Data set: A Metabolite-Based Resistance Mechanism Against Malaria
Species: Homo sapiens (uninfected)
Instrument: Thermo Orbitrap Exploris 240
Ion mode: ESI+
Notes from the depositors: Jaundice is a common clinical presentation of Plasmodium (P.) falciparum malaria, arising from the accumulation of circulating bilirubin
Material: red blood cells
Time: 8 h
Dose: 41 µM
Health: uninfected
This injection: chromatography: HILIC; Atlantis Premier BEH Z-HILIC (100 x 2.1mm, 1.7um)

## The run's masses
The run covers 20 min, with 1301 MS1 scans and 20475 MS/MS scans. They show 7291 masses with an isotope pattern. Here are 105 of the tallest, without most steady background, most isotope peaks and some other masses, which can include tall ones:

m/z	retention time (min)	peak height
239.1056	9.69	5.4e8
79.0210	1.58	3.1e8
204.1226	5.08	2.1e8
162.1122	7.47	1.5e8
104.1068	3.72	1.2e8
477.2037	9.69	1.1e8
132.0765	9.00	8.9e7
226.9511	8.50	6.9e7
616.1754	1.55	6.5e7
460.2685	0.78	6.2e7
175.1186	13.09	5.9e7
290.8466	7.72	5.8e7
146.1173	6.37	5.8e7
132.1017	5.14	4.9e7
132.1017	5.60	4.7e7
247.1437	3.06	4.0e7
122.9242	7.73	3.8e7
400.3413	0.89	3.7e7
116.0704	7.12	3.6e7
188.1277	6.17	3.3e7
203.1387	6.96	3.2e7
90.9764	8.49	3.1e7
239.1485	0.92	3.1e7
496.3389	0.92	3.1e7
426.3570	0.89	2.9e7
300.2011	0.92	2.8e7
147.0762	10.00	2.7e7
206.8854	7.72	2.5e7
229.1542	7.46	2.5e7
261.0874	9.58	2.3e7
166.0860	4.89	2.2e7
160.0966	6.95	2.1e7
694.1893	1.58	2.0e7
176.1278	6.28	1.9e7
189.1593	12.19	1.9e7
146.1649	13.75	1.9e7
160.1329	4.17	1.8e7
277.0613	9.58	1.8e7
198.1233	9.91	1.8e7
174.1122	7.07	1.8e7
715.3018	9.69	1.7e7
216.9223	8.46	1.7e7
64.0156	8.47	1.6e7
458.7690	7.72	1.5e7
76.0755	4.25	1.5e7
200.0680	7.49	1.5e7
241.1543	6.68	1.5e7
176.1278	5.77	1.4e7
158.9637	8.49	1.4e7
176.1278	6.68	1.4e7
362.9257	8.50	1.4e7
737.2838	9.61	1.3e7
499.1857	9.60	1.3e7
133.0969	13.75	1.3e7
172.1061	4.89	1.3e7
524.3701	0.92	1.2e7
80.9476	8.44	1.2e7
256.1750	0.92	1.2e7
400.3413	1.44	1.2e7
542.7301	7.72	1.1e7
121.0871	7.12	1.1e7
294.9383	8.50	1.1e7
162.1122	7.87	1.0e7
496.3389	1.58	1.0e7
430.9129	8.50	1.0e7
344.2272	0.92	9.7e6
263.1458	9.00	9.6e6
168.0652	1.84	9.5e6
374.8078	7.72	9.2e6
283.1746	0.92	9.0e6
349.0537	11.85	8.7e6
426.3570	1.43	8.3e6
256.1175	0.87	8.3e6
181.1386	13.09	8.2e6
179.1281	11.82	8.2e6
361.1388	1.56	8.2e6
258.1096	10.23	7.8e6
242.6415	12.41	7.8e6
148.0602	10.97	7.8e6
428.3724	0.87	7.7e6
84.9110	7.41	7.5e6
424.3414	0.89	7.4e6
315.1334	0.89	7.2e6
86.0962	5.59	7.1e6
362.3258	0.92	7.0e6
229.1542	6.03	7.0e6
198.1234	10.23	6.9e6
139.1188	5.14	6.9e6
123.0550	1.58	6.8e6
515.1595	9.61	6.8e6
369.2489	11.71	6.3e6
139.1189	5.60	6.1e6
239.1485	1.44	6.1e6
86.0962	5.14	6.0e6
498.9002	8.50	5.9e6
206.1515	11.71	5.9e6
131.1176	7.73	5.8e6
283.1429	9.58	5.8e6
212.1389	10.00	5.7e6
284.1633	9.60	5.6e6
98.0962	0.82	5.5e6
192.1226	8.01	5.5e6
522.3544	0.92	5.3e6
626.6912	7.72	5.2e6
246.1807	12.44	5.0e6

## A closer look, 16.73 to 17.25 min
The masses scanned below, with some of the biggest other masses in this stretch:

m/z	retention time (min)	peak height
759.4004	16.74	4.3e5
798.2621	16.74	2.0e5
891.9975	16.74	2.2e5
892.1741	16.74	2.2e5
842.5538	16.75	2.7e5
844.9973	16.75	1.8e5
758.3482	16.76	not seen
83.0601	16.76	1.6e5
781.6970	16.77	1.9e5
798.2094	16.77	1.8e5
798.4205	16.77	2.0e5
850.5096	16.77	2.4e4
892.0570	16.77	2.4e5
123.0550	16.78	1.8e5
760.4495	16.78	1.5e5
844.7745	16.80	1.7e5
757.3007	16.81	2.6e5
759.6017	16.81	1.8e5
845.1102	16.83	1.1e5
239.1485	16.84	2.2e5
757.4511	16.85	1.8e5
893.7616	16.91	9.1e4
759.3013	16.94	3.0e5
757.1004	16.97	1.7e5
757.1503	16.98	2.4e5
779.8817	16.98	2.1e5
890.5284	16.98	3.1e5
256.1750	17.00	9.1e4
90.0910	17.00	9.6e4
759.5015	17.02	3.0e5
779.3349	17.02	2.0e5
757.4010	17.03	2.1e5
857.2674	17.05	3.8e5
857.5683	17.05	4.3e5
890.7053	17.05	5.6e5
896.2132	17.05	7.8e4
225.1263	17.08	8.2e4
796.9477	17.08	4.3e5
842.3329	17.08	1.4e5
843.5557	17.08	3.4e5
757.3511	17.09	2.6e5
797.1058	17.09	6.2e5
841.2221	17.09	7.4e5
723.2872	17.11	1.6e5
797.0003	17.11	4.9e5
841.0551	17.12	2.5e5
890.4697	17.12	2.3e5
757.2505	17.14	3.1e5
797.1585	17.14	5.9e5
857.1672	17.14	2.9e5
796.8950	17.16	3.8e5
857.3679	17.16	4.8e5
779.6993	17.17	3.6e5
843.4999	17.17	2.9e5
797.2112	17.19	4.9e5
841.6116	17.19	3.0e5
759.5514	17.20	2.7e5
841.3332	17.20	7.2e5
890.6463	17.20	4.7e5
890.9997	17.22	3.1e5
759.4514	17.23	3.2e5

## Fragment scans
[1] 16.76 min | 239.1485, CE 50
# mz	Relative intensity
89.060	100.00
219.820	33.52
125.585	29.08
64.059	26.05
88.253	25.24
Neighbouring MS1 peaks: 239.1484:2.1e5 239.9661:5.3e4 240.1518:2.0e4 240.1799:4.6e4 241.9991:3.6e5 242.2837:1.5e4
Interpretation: The ion is C10H23O6+. Some main peaks are unassigned, so the spectrum may be mixed.

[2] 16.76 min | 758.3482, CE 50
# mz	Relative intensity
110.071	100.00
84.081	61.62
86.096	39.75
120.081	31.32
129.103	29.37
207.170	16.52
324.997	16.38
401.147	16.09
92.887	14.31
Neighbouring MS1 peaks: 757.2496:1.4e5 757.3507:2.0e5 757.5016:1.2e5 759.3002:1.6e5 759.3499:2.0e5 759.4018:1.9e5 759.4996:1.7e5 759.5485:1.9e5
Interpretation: Formula candidates: C38H52N3O13+, score 0.14.

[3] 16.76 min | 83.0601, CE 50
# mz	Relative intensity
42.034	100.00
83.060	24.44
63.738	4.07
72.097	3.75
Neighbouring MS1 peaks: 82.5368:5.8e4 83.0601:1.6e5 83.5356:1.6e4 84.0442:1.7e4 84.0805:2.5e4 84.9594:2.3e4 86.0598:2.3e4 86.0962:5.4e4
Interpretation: The ion is C4H7N2+. This scan alone may not settle the call.
Peaks:
- m/z 83.060 C4H7N2+ (precursor)
- m/z 42.034 C2H4N+

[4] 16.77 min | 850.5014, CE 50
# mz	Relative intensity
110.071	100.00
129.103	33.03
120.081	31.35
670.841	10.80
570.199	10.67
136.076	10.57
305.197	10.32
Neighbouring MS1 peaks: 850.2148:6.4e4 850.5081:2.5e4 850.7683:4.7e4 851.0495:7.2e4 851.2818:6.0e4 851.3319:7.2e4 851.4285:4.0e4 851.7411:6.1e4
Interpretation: No confident match or formula. The spectrum may be mixed.

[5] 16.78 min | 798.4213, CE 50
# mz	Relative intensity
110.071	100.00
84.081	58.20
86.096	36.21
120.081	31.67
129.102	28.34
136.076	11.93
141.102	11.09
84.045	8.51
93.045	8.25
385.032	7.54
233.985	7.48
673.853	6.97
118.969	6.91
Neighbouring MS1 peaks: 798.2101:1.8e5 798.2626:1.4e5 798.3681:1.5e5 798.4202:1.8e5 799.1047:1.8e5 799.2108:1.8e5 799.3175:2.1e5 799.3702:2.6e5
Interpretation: No confident match or formula. The spectrum may be mixed.

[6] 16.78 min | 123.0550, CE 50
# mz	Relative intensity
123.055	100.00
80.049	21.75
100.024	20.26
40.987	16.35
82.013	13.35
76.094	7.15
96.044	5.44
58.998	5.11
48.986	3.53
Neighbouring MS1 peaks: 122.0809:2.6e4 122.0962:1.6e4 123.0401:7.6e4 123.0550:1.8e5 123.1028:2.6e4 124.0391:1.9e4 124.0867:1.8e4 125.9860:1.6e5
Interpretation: Likely Nicotinamide, NC(=O)c1cccnc1 (C6H6N2O, [M+H]+).

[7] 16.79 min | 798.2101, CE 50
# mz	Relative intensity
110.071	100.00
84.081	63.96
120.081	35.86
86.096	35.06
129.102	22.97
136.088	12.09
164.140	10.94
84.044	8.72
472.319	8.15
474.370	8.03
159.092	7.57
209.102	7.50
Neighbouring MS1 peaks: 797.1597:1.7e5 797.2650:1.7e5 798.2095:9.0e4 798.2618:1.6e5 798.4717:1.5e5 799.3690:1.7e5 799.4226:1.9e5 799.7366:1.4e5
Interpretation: Unknown. The spectrum may be mixed.

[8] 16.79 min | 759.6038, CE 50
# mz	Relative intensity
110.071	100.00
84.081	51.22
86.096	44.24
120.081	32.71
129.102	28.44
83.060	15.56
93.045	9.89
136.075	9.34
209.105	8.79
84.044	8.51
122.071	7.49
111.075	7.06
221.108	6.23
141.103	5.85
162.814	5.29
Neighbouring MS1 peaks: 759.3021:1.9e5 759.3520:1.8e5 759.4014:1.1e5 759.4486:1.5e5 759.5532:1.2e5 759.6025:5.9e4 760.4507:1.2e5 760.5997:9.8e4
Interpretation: No confident match or formula. The spectrum may be mixed.

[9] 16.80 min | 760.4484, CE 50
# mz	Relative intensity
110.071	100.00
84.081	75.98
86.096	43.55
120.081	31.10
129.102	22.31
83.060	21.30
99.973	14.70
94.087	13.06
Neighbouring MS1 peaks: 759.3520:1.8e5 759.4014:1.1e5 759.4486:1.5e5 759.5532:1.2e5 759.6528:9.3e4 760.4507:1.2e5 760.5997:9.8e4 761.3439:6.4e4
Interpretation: Unassigned. The spectrum may be mixed.

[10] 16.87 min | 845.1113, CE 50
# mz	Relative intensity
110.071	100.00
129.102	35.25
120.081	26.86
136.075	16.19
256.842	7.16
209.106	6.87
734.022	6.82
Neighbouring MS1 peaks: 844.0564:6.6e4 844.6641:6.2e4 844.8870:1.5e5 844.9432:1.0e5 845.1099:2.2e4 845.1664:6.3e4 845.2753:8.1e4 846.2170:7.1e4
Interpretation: Not annotated. The spectrum may be mixed.

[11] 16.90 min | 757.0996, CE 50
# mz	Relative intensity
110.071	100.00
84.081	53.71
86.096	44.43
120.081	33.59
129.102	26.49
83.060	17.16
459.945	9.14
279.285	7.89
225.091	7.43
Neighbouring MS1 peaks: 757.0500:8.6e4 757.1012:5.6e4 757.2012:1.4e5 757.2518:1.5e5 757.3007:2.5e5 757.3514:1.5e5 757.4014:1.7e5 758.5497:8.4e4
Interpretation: No confident match or formula. The spectrum may be mixed.

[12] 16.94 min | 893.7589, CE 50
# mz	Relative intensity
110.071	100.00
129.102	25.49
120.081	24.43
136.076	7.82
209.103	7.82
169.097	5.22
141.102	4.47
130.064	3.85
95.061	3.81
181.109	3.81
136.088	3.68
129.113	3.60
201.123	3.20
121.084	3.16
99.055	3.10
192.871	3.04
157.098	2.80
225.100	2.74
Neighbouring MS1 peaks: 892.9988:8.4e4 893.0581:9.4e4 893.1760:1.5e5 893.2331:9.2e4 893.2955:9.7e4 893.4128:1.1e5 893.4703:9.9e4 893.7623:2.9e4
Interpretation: No annotation. The spectrum may be mixed.

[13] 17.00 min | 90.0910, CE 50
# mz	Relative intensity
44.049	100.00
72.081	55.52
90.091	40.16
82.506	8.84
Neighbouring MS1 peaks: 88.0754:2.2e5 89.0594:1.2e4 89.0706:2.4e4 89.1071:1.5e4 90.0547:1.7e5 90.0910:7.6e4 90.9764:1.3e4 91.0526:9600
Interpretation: C4H12NO+; most likely C4H11NO as [M+H]+. No structure assigned. Likely class: Organonitrogen compounds. The spectrum may be mixed.
Candidates for C4H11NO [M+H]+, with the chance of each:
- 2-(ethylamino)ethanol, CCNCCO: 0.27
- Dimethylethanolamine, CN(C)CCO: 0.25
- 3-(methylamino)propan-1-ol, CNCCCO: 0.05
- not listed: 0.43
Peaks:
- m/z 90.091 C4H12NO+ (precursor)
- m/z 72.081 C4H10N+
- m/z 44.049 C2H6N+

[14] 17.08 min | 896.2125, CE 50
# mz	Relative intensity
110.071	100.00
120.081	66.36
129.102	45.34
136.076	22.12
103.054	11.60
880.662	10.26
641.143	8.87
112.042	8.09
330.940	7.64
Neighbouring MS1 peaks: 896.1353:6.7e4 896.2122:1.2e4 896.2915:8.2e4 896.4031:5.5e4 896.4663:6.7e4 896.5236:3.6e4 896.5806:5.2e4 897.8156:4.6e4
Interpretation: Unknown. The spectrum may be mixed.

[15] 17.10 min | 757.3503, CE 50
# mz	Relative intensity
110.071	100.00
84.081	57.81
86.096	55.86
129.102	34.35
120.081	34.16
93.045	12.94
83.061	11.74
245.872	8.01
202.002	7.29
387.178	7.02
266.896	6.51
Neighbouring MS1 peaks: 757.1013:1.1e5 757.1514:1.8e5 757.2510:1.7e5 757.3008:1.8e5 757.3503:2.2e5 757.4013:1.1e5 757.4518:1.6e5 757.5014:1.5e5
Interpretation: No annotation. The spectrum may be mixed.

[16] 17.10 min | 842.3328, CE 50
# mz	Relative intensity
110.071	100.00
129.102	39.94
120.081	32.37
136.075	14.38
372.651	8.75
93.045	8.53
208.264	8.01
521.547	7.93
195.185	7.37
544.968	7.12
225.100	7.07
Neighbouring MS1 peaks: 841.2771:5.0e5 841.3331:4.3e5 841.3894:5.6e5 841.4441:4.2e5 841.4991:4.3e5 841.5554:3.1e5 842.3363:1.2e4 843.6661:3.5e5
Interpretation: Not annotated. The spectrum may be mixed.

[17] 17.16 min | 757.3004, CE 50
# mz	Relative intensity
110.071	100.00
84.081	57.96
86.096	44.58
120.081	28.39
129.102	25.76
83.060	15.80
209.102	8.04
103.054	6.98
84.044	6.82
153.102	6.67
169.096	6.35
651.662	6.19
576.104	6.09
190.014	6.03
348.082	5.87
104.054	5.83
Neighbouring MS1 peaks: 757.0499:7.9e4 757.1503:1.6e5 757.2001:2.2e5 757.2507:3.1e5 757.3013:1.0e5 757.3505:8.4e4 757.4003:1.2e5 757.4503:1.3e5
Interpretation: No annotation. The spectrum may be mixed.

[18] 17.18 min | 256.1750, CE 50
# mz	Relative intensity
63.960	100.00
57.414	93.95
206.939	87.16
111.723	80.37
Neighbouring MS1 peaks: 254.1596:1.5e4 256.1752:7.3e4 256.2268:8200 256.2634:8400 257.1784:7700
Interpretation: The ion is C10H26NO6+. This ion alone may not settle the call. Some main peaks are unassigned, so the spectrum may be mixed.

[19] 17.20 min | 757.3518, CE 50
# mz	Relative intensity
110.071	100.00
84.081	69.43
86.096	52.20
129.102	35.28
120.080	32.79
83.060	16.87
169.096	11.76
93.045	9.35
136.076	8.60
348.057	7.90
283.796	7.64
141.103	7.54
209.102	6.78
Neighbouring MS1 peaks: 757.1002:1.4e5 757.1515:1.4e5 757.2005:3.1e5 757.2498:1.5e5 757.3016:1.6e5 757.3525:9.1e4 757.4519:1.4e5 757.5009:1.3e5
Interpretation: No confident match or formula. The spectrum may be mixed.

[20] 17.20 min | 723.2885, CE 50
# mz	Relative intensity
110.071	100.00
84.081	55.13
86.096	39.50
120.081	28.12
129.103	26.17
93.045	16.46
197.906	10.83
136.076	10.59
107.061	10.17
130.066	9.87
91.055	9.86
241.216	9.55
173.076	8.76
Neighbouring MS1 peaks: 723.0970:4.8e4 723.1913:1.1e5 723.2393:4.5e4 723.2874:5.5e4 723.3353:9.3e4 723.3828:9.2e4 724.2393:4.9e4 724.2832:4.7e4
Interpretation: Unknown. The spectrum may be mixed.

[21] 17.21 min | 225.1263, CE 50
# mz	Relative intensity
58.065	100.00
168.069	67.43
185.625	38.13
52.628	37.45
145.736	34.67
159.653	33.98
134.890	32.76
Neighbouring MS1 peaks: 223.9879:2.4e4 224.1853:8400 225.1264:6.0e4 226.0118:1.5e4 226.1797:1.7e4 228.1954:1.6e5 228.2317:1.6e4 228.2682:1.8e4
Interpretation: C8H21N2O3S+; most likely C8H20N2O3S as [M+H]+. No structure assigned. Some main peaks are unassigned, so the spectrum may be mixed.

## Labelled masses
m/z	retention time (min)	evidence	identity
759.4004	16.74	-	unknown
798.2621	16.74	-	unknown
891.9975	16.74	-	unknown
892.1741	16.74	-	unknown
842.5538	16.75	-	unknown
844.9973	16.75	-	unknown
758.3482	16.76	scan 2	unknown
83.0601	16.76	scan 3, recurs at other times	probably C4H7N2+ (perhaps background, or a peak's tail)
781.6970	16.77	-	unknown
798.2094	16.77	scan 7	unknown
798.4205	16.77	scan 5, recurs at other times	unknown (perhaps background, or a peak's tail)
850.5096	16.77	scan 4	unknown
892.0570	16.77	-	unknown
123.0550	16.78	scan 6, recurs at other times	likely Nicotinamide, C6H6N2O [M+H]+ (perhaps background, or a peak's tail)
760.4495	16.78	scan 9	unknown
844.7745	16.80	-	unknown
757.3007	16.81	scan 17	unknown
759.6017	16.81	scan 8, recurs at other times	unknown (perhaps background, or a peak's tail)
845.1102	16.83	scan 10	unknown
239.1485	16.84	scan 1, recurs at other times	probably C10H23O6+ (the spectrum may be mixed) (perhaps background, or a peak's tail)
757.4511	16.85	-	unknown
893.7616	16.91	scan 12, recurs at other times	unknown (perhaps background, or a peak's tail)
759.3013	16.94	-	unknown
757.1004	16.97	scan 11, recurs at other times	unknown (perhaps background, or a peak's tail)
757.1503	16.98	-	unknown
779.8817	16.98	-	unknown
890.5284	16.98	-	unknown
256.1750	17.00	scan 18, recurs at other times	probably C10H26NO6+ (the spectrum may be mixed) (perhaps background, or a peak's tail)
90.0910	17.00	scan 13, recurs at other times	probably C4H11NO [M+H]+ (the spectrum may be mixed) (perhaps background, or a peak's tail)
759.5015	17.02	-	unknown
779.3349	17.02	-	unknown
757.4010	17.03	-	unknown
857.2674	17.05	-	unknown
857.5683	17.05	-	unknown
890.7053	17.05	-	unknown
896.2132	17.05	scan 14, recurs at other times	unknown (perhaps background, or a peak's tail)
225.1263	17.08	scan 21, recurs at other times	probably C8H20N2O3S [M+H]+ (the spectrum may be mixed) (perhaps background, or a peak's tail)
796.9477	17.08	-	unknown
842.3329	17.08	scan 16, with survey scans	probably an isotope peak of 841.3332
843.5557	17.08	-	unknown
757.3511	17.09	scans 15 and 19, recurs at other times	unknown (perhaps background, or a peak's tail)
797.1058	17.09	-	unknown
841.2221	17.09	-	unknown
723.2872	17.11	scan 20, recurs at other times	unknown (perhaps background, or a peak's tail)
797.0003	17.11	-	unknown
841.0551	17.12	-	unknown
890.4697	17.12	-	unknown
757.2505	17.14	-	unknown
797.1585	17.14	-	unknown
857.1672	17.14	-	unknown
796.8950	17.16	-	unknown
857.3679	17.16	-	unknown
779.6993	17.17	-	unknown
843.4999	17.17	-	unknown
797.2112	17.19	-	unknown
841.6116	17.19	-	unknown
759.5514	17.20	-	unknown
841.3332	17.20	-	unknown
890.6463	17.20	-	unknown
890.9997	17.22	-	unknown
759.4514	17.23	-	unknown